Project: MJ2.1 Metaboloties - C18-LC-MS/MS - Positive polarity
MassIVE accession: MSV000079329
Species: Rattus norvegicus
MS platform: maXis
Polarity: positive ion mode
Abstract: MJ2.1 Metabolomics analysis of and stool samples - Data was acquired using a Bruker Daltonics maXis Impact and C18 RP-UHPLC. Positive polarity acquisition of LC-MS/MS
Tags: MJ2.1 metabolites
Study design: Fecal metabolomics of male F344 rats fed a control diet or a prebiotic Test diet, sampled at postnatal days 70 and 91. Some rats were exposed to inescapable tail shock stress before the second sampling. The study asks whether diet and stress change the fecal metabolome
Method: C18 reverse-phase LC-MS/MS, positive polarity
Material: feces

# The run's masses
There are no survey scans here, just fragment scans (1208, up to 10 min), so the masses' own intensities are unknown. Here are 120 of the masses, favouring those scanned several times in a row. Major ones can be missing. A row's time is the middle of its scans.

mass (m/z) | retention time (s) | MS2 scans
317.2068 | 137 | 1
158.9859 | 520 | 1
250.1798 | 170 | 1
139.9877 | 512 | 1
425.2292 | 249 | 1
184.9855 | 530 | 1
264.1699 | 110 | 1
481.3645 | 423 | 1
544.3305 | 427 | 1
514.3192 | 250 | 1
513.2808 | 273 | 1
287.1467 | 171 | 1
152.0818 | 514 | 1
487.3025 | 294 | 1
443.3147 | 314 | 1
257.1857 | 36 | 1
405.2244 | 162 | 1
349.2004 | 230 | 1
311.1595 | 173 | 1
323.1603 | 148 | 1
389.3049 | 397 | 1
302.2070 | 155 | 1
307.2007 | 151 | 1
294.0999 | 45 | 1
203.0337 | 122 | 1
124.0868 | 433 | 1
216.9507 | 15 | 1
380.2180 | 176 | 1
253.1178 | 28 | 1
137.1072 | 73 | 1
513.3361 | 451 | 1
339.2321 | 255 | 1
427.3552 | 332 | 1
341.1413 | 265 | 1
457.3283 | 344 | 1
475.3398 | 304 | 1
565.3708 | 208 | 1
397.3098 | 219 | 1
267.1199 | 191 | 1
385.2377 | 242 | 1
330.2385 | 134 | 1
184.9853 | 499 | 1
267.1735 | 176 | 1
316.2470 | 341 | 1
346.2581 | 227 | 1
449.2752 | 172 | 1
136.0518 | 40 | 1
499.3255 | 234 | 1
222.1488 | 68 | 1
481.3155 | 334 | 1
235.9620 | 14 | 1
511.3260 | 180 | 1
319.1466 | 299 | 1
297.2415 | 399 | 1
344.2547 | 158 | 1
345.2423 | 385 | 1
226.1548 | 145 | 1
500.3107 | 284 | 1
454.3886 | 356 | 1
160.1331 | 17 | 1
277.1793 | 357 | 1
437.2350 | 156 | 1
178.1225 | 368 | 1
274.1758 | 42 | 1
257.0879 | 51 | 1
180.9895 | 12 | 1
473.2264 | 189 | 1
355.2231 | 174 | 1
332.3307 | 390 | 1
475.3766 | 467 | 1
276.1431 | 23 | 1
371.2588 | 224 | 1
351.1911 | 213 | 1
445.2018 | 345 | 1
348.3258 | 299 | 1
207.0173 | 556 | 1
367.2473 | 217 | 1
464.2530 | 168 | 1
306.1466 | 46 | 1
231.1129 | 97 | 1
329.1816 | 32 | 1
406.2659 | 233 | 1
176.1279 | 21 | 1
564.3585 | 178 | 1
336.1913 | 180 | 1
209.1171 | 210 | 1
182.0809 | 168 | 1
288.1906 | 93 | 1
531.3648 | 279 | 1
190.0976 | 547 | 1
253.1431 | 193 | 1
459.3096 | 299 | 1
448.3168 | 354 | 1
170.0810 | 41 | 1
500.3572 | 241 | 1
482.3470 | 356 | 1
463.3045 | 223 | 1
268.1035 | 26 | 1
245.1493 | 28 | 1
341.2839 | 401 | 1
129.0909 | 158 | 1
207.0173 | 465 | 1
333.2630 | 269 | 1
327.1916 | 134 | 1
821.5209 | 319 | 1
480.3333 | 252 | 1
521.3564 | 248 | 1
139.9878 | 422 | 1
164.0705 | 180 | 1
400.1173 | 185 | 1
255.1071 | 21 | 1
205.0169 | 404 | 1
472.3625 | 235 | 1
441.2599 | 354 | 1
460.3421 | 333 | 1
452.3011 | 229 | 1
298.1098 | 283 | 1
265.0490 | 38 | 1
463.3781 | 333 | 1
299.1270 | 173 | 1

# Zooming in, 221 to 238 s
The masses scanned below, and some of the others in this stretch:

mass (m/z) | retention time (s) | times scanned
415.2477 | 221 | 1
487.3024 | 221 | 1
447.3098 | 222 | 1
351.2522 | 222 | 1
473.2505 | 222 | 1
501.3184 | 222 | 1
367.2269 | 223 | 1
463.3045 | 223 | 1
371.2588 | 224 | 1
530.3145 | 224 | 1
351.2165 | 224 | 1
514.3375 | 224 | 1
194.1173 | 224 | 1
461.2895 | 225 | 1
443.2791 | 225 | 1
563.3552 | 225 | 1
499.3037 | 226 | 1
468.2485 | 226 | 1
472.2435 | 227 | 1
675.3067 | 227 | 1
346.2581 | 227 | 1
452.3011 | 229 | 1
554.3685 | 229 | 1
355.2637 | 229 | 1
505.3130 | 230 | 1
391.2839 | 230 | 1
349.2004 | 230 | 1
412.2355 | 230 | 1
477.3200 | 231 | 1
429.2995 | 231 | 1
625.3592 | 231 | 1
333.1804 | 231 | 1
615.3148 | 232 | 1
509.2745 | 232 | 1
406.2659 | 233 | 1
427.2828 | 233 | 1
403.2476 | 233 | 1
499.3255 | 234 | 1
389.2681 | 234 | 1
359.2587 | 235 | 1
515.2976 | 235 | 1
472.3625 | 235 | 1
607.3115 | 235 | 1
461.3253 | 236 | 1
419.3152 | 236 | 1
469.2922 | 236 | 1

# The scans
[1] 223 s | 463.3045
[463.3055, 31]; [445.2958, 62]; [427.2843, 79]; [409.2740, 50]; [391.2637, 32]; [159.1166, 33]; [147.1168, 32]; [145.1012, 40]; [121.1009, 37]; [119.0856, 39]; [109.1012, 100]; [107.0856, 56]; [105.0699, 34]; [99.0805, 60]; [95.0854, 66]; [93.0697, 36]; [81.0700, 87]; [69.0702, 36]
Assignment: The ion is C27H43O6+. This scan alone may not settle the call.
Peak formulas, by exact mass:
69.0702 = C5H9+
81.0700 = C6H9+
93.0697 = C7H9+
95.0854 = C7H11+
99.0805 = C6H11O+
105.0699 = C8H9+
107.0856 = C8H11+
109.1012 = C8H13+
119.0856 = C9H11+
121.1009 = C9H13+
145.1012 = C11H13+
147.1168 = C11H15+
159.1166 = C12H15+
391.2637 = C27H35O2+
409.2740 = C27H37O3+ (loss of 3 H2O)
427.2843 = C27H39O4+ (loss of 2 H2O)
445.2958 = C27H41O5+ (loss of H2O)
463.3055 = C27H43O6+ (precursor)

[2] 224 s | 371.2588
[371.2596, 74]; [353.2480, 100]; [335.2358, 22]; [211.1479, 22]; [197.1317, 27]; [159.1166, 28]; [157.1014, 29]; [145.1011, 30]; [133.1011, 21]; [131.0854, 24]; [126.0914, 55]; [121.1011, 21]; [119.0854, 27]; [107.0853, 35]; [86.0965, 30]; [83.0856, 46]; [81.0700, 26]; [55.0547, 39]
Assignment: Mass differences fit H2O to 353.2480. Fragments with one fitting formula: 159.1166 C12H15+, 157.1014 C12H13+, 145.1011 C11H13+, 133.1011 C10H13+, 131.0854 C10H11+, 126.0914 C7H12NO+, 121.1011 C9H13+, 119.0854 C9H11+, 107.0853 C8H11+, 86.0965 C5H12N+, 83.0856 C6H11+, 81.0700 C6H9+, 55.0547 C4H7+. Possible markers: 86.0965 (leucine or isoleucine immonium).

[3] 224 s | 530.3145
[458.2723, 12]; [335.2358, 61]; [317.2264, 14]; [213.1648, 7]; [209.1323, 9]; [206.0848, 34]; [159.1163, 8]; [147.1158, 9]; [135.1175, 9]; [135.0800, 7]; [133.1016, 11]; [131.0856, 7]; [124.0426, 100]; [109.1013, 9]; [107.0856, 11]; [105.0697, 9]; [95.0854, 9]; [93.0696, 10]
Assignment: Formula candidates: C27H48NO7S+ 0.78. The first would be C27H47NO7S as [M+H]+. If C27H48NO7S+: assigned ions: 458.2723 C27H40NO3S+, 335.2358 C24H31O+, 317.2264 C24H29+, 209.1323 C16H17+, 206.0848 C8H16NO3S+, 159.1163 C12H15+, 147.1158 C11H15+, 135.1175 C10H15+, 135.0800 C9H11O+, 133.1016 C10H13+, 131.0856 C10H11+, 124.0426 C3H10NO2S+, 109.1013 C8H13+, 107.0856 C8H11+, 105.0697 C8H9+, 95.0854 C7H11+, 93.0696 C7H9+.

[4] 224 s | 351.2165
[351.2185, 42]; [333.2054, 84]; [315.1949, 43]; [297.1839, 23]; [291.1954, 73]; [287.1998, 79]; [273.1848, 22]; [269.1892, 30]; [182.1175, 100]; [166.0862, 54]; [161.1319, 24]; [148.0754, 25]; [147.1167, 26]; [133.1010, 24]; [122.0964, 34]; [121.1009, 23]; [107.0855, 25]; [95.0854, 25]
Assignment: Likely formula C20H30O5 ([M+H]+, ion C20H31O5+).
Peak formulas, by exact mass:
95.0854 = C7H11+
107.0855 = C8H11+
121.1009 = C9H13+
133.1010 = C10H13+
147.1167 = C11H15+
161.1319 = C12H17+
269.1892 = C19H25O+
273.1848 = C18H25O2+ (loss of C2H6O3)
287.1998 = C19H27O2+ (loss of CH2O2 + H2O)
291.1954 = C18H27O3+ (loss of C2H4O2)
297.1839 = C20H25O2+ (loss of 3 H2O)
315.1949 = C20H27O3+ (loss of 2 H2O)
333.2054 = C20H29O4+ (loss of H2O)
351.2185 = C20H31O5+ (precursor)

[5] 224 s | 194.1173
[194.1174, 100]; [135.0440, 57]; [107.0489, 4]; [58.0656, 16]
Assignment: Tentatively (4-carboxyphenyl)methyl-trimethylazanium, C[N+](C)(C)Cc1ccc(C(=O)O)cc1 (C11H16NO2, [M]+).
Peak formulas, by exact mass:
58.0656 = C3H8N+
107.0489 = C7H7O+ (loss of C4H9NO)
135.0440 = C8H7O2+ (loss of C3H9N)
194.1174 = C11H16NO2+ (precursor)
Structure candidates for C11H16NO2 [M]+, most likely first:
(4-carboxyphenyl)methyl-trimethylazanium, C[N+](C)(C)Cc1ccc(C(=O)O)cc1 (58%)
(3-carboxyphenyl)methyl-trimethylazanium, C[N+](C)(C)Cc1cccc(C(=O)O)c1 (6%)
not listed (36%)

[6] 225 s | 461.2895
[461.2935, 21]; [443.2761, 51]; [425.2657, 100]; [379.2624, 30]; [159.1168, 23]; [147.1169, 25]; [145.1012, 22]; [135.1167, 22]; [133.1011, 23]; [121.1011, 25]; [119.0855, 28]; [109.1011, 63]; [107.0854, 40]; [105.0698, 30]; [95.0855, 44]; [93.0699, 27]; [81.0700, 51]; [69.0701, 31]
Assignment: The ion is C27H41O6+.
Peak formulas, by exact mass:
69.0701 = C5H9+
81.0700 = C6H9+
93.0699 = C7H9+
95.0855 = C7H11+
105.0698 = C8H9+
107.0854 = C8H11+
109.1011 = C8H13+
119.0855 = C9H11+
121.1011 = C9H13+
133.1011 = C10H13+
135.1167 = C10H15+
145.1012 = C11H13+
147.1169 = C11H15+
159.1168 = C12H15+
379.2624 = C26H35O2+
461.2935 = C27H41O6+ (precursor)
Structure candidates for C27H40O6 [M+H]+, most likely first:
Lucidenic acid N, CC(CCC(=O)O)C1CC(=O)C2(C)C3=C(C(=O)CC12C)C1(C)CCC(O)C(C)(C)C1CC3O (13%)
not listed (87%)

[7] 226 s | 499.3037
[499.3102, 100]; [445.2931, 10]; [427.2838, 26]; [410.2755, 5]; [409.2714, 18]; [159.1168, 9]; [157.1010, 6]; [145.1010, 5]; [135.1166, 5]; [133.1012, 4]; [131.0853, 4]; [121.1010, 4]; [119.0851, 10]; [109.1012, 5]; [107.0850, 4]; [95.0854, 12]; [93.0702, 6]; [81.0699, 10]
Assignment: Fragments with one fitting formula: 159.1168 C12H15+, 157.1010 C12H13+, 145.1010 C11H13+, 135.1166 C10H15+, 133.1012 C10H13+, 131.0853 C10H11+, 121.1010 C9H13+, 119.0851 C9H11+, 109.1012 C8H13+, 107.0850 C8H11+, 95.0854 C7H11+, 93.0702 C7H9+, 81.0699 C6H9+.

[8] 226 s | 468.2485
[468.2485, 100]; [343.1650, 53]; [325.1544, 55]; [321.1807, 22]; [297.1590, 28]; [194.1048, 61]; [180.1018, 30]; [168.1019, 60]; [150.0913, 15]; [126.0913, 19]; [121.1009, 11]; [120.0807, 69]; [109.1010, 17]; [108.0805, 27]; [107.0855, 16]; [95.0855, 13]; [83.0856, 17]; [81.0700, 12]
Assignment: Tentative composition C26H34N3O5+.
Peak formulas, by exact mass:
81.0700 = C6H9+
83.0856 = C6H11+
95.0855 = C7H11+
107.0855 = C8H11+
108.0805 = C7H10N+
109.1010 = C8H13+
120.0807 = C8H10N+
121.1009 = C9H13+
126.0913 = C7H12NO+
150.0913 = C9H12NO+
168.1019 = C9H14NO2+
180.1018 = C10H14NO2+
194.1048 = C10H14N2O2+•
297.1590 = C18H21N2O2+
321.1807 = C17H25N2O4+
325.1544 = C19H21N2O3+
343.1650 = C19H23N2O4+
468.2485 = C26H34N3O5+ (precursor)

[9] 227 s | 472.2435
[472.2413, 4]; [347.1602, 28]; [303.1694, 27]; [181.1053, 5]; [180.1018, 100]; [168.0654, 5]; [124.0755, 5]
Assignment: Tentative composition C25H34N3O6+. Another ion of the same compound would help confirm this.
Peak formulas, by exact mass:
124.0755 = C7H10NO+
168.0654 = C8H10NO3+
180.1018 = C10H14NO2+
303.1694 = C17H23N2O3+
347.1602 = C18H23N2O5+
472.2413 = C25H34N3O6+ (precursor)

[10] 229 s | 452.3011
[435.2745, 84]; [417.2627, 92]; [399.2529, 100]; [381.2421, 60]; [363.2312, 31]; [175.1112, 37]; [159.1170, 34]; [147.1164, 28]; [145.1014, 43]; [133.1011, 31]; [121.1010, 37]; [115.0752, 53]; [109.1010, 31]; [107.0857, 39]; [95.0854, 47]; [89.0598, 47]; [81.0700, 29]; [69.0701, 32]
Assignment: Tentative composition C25H42NO6+.
Peak formulas, by exact mass:
69.0701 = C5H9+
81.0700 = C6H9+
95.0854 = C7H11+
107.0857 = C8H11+
109.1010 = C8H13+
115.0752 = C6H11O2+
121.1010 = C9H13+
133.1011 = C10H13+
145.1014 = C11H13+
147.1164 = C11H15+
159.1170 = C12H15+
175.1112 = C12H15O+
363.2312 = C25H31O2+
381.2421 = C25H33O3+
399.2529 = C25H35O4+ (loss of 2 H2O + NH3)
417.2627 = C25H37O5+ (loss of H2O + NH3)
435.2745 = C25H39O6+ (loss of NH3)

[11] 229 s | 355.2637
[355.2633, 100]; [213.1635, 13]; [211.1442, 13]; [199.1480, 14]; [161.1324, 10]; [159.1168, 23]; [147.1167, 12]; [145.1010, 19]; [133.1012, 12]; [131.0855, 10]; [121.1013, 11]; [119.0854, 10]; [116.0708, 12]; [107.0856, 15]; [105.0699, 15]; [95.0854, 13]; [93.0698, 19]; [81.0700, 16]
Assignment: Fragments with one fitting formula: 161.1324 C12H17+, 159.1168 C12H15+, 147.1167 C11H15+, 145.1010 C11H13+, 133.1012 C10H13+, 131.0855 C10H11+, 121.1013 C9H13+, 119.0854 C9H11+, 116.0708 C5H10NO2+, 107.0856 C8H11+, 105.0699 C8H9+, 95.0854 C7H11+, 93.0698 C7H9+, 81.0700 C6H9+.

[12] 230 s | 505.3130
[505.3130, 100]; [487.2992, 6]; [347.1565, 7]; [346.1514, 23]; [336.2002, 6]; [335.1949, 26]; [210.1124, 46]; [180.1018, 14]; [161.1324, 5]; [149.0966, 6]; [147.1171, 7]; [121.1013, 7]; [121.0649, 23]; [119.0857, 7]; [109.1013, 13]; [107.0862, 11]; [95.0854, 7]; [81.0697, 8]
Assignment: Tentative composition C27H46NaO7+. Another ion of the same compound would help confirm this.

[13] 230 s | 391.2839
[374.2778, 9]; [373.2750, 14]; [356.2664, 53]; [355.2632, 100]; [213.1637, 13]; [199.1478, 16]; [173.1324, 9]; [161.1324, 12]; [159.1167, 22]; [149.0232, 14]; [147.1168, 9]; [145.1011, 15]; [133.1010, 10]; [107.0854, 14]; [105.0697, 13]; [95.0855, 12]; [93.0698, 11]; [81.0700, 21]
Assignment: Likely formula C24H38O4 ([M+H]+, ion C24H39O4+). Class: Steroids and steroid derivatives.
Peak formulas, by exact mass:
81.0700 = C6H9+
93.0698 = C7H9+
95.0855 = C7H11+
105.0697 = C8H9+
107.0854 = C8H11+
133.1010 = C10H13+
145.1011 = C11H13+
147.1168 = C11H15+
149.0232 = C8H5O3+
159.1167 = C12H15+
161.1324 = C12H17+
173.1324 = C13H17+
199.1478 = C15H19+
213.1637 = C16H21+
355.2632 = C24H35O2+ (loss of 2 H2O)
373.2750 = C24H37O3+ (loss of H2O)
Structure candidates for C24H38O4 [M+H]+, most likely first:
3beta,6beta-Dihydroxychol-4-en-24-oic Acid, CC(CCC(=O)O)C1CCC2C3CC(O)C4=CC(O)CCC4(C)C3CCC12C (6%)
3beta,7beta-Dihydroxychol-5-en-24-oic Acid, CC(CCC(=O)O)C1CCC2C3C(O)C=C4CC(O)CCC4(C)C3CCC12C (6%)
not listed (88%)

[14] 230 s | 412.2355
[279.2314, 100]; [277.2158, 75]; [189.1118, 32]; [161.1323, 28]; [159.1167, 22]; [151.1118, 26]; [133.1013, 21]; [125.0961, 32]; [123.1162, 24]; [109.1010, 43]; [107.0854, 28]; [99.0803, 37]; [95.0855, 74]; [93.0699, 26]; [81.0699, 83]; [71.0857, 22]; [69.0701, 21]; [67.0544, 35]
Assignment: Likely formula C18H34O7S ([M+NH4]+, ion C18H38NO7S+).
Peak formulas, by exact mass:
67.0544 = C5H7+
69.0701 = C5H9+
71.0857 = C5H11+
81.0699 = C6H9+
93.0699 = C7H9+
95.0855 = C7H11+
99.0803 = C6H11O+
107.0854 = C8H11+
109.1010 = C8H13+
123.1162 = C9H15+
125.0961 = C8H13O+
133.1013 = C10H13+
151.1118 = C10H15O+
159.1167 = C12H15+
161.1323 = C12H17+
189.1118 = C9H17O4+

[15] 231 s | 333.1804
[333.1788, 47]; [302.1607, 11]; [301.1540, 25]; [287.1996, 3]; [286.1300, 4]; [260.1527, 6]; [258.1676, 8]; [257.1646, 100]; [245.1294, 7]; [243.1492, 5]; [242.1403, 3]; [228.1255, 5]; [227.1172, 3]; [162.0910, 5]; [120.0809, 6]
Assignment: Likely formula C18H24N2O4 ([M+H]+, ion C18H25N2O4+).
Peak formulas, by exact mass:
120.0809 = C8H10N+
162.0910 = C10H12NO+
243.1492 = C15H19N2O+ (loss of C3H6O3)
257.1646 = C16H21N2O+ (loss of C2H4O3)
301.1540 = C17H21N2O3+ (loss of CH4O)
333.1788 = C18H25N2O4+ (precursor)

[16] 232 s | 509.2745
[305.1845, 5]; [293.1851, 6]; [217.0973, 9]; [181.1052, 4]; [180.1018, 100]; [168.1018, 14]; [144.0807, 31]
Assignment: Fragments with one fitting formula: 144.0807 C10H10N+. Formula candidates: C28H37N4O5+ 0.10.

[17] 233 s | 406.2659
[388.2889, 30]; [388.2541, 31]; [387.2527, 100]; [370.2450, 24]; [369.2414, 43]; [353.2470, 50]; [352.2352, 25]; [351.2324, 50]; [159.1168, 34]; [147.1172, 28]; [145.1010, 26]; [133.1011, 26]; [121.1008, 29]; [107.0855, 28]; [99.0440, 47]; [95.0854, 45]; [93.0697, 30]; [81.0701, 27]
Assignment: Likely formula C24H36O5 ([M+H]+, ion C24H37O5+). Class: Steroids and steroid derivatives. The selected precursor is its M+1 isotope peak.

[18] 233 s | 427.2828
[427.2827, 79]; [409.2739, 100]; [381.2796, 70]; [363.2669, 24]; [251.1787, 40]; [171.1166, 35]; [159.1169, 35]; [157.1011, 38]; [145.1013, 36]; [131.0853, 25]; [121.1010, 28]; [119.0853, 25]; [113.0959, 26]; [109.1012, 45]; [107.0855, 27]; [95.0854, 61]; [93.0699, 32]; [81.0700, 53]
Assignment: The ion is C27H39O4+.
Peak formulas, by exact mass:
81.0700 = C6H9+
93.0699 = C7H9+
95.0854 = C7H11+
107.0855 = C8H11+
109.1012 = C8H13+
113.0959 = C7H13O+
119.0853 = C9H11+
121.1010 = C9H13+
131.0853 = C10H11+
145.1013 = C11H13+
157.1011 = C12H13+
159.1169 = C12H15+
171.1166 = C13H15+
251.1787 = C19H23+
363.2669 = C26H35O+ (loss of CH2O2 + H2O)
381.2796 = C26H37O2+ (loss of CH2O2)
409.2739 = C27H37O3+ (loss of H2O)
427.2827 = C27H39O4+ (precursor)

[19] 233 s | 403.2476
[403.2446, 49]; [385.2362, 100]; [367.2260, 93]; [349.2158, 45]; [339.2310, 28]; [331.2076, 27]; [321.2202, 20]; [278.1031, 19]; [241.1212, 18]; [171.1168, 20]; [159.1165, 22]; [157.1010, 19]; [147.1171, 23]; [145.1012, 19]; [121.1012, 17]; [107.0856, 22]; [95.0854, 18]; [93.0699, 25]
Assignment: The ion is C24H35O5+. Class: Steroids and steroid derivatives.
Peak formulas, by exact mass:
93.0699 = C7H9+
95.0854 = C7H11+
107.0856 = C8H11+
121.1012 = C9H13+
145.1012 = C11H13+
147.1171 = C11H15+
157.1010 = C12H13+
159.1165 = C12H15+
171.1168 = C13H15+
241.1212 = C16H17O2+
321.2202 = C23H29O+
339.2310 = C23H31O2+ (loss of CH2O2 + H2O)
349.2158 = C24H29O2+ (loss of 3 H2O)
367.2260 = C24H31O3+ (loss of 2 H2O)
385.2362 = C24H33O4+ (loss of H2O)
403.2446 = C24H35O5+ (precursor)

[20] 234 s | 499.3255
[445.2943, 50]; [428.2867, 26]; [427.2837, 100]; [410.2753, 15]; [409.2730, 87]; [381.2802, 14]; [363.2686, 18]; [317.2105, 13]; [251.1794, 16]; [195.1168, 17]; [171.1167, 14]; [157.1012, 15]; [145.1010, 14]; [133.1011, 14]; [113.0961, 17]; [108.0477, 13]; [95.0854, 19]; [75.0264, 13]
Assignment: Mass differences fit 3 H2O to 445.2943. Formula candidates: C27H47O8+ 0.53. If C27H47O8+: assigned ions: 445.2943 C27H41O5+, 427.2837 C27H39O4+, 409.2730 C27H37O3+, 381.2802 C26H37O2+, 363.2686 C26H35O+, 251.1794 C19H23+, 195.1168 C15H15+, 171.1167 C13H15+, 157.1012 C12H13+, 145.1010 C11H13+, 133.1011 C10H13+, 113.0961 C7H13O+, 95.0854 C7H11+. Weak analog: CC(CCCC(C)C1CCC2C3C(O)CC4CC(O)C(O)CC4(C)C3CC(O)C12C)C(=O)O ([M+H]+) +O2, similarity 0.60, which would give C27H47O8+.

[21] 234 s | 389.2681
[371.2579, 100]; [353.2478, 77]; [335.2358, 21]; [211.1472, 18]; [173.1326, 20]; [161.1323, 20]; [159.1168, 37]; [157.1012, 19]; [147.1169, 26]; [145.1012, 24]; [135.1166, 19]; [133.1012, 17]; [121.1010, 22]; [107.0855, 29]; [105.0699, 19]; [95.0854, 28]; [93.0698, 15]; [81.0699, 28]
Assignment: Likely formula C24H40O6 ([M+H-2H2O]+, ion C24H37O4+). Class: Steroids and steroid derivatives.
Peak formulas, by exact mass:
81.0699 = C6H9+
93.0698 = C7H9+
95.0854 = C7H11+
105.0699 = C8H9+
107.0855 = C8H11+
121.1010 = C9H13+
133.1012 = C10H13+
135.1166 = C10H15+
145.1012 = C11H13+
147.1169 = C11H15+
157.1012 = C12H13+
159.1168 = C12H15+
161.1323 = C12H17+
173.1326 = C13H17+
211.1472 = C16H19+
335.2358 = C24H31O+ (loss of 3 H2O)
353.2478 = C24H33O2+ (loss of 2 H2O)
371.2579 = C24H35O3+ (loss of H2O)
Structure candidates, most likely first:
3beta,7alpha,12alpha-Trihydroxychol-5-en-24-oic Acid, CC(CCC(=O)O)C1CCC2C3C(O)C=C4CC(O)CCC4(C)C3CC(O)C12C as [M+H-H2O]+ (11%)
CC(CCC(=O)O)C1CCC2C3C(O)C(O)C4CC(O)CCC4(C)C3CC(O)C12C as [M+H-2H2O]+ (5%)
CC(CCC(=O)O)C1CCC2C3C(=O)C(O)C4CC(O)CCC4(C)C3CCC12C as [M+H-H2O]+ (4%)
not listed (80%)

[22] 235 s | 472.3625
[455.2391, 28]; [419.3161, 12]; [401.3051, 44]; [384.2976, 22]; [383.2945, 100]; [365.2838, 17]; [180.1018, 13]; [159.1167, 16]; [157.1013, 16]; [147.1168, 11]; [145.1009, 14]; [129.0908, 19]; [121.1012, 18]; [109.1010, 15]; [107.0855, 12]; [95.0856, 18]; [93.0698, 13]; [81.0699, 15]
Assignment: Likely formula C26H46O6 ([M+NH4]+, ion C26H50NO6+). Class: Steroids and steroid derivatives.
Peak formulas, by exact mass:
81.0699 = C6H9+
93.0698 = C7H9+
95.0856 = C7H11+
107.0855 = C8H11+
109.1010 = C8H13+
121.1012 = C9H13+
129.0908 = C7H13O2+
145.1009 = C11H13+
147.1168 = C11H15+
157.1013 = C12H13+
159.1167 = C12H15+
180.1018 = C10H14NO2+
383.2945 = C26H39O2+
401.3051 = C26H41O3+
419.3161 = C26H43O4+ (loss of 2 H2O + NH3)

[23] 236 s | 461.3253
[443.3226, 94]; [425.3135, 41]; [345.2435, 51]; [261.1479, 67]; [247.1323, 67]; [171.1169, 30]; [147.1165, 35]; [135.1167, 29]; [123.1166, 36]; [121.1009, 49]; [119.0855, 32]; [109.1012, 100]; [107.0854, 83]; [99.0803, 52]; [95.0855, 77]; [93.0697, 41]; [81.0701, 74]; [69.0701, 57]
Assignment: The ion is C28H45O5+.
Peak formulas, by exact mass:
69.0701 = C5H9+
81.0701 = C6H9+
93.0697 = C7H9+
95.0855 = C7H11+
99.0803 = C6H11O+
107.0854 = C8H11+
109.1012 = C8H13+
119.0855 = C9H11+
121.1009 = C9H13+
123.1166 = C9H15+
135.1167 = C10H15+
147.1165 = C11H15+
171.1169 = C13H15+
247.1323 = C15H19O3+
261.1479 = C16H21O3+
345.2435 = C22H33O3+

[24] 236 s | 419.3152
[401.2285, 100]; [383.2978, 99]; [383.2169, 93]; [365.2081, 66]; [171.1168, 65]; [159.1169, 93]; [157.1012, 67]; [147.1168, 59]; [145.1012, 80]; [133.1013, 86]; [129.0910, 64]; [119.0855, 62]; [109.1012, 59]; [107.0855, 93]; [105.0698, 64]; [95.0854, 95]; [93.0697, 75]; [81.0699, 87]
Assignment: Appears at about the same time as scan 22, and the two masses fit one molecule, C26H46O6, as [M+NH4]+ there and [M+H-2H2O]+ here. So this ion is probably C26H43O4+.
Peak formulas, by exact mass:
81.0699 = C6H9+
93.0697 = C7H9+
95.0854 = C7H11+
105.0698 = C8H9+
107.0855 = C8H11+
109.1012 = C8H13+
119.0855 = C9H11+
129.0910 = C7H13O2+
133.1013 = C10H13+
145.1012 = C11H13+
147.1168 = C11H15+
157.1012 = C12H13+
159.1169 = C12H15+
171.1168 = C13H15+
Structure candidates for C26H42O4 [M+H]+, most likely first:
Maxacalcitol, C=C1C(=CC=C2CCCC3(C)C2CCC3C(C)OCCC(C)(C)O)CC(O)CC1O (20%)
24-northornasterol A, CC(C)C(=O)CC(C)(O)C1CCC2C3CC(O)C4CC(O)CCC4(C)C3=CCC21C (5%)
not listed (75%)

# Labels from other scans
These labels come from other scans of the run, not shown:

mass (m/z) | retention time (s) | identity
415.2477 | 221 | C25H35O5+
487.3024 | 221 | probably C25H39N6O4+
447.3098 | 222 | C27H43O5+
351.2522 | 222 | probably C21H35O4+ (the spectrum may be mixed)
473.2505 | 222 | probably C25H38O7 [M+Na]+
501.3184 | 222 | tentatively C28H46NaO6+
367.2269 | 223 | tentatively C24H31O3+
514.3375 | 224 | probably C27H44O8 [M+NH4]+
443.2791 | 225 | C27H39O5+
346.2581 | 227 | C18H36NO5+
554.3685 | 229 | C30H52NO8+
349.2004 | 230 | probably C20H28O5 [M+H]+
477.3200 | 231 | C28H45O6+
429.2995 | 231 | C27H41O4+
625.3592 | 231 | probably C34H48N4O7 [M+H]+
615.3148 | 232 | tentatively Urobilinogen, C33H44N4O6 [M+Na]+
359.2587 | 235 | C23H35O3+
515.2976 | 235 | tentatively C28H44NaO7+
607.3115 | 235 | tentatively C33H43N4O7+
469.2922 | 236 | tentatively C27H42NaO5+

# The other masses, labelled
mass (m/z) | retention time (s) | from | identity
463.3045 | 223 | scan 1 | probably C27H43O6+
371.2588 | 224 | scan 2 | unknown
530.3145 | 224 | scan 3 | unknown
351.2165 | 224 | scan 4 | probably C20H30O5 [M+H]+
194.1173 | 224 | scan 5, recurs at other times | tentatively (4-carboxyphenyl)methyl-trimethylazanium, C11H16NO2 [M]+, usually a lab contaminant (perhaps background, or a peak's tail)
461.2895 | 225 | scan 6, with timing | probably [M+H-2H2O]+ of the molecule that gives 514.3375 (C27H44O8)
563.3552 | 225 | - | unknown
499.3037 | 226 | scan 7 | unknown
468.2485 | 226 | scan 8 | tentatively C26H34N3O5+
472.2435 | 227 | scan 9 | tentatively C25H34N3O6+
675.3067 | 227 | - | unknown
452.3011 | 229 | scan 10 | tentatively C25H42NO6+
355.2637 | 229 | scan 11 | unknown
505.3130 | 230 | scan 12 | tentatively C27H46NaO7+
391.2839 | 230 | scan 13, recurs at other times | probably C24H38O4 [M+H]+ (perhaps background, or a peak's tail)
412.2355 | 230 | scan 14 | probably C18H34O7S [M+NH4]+
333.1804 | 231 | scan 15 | probably C18H24N2O4 [M+H]+
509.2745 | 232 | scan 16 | unknown
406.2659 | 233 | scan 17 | perhaps an isotope peak of C24H37O5+
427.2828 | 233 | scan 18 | C27H39O4+
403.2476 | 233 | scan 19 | C24H35O5+
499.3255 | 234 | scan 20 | unknown
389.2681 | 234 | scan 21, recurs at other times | probably C24H40O6 [M+H-2H2O]+ (perhaps background, or a peak's tail)
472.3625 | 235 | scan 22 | probably C26H46O6 [M+NH4]+
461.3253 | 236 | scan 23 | C28H45O5+
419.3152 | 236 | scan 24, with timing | probably [M+H-2H2O]+ of the molecule that gives 472.3625 (C26H46O6)

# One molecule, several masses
- At 224 s, 2 masses probably come from one molecule, C27H44O8: 514.3375 [M+NH4]+ and 461.2895 [M+H-2H2O]+.
- At 235 s, 2 masses probably come from one molecule, C26H46O6: 472.3625 [M+NH4]+ and 419.3152 [M+H-2H2O]+.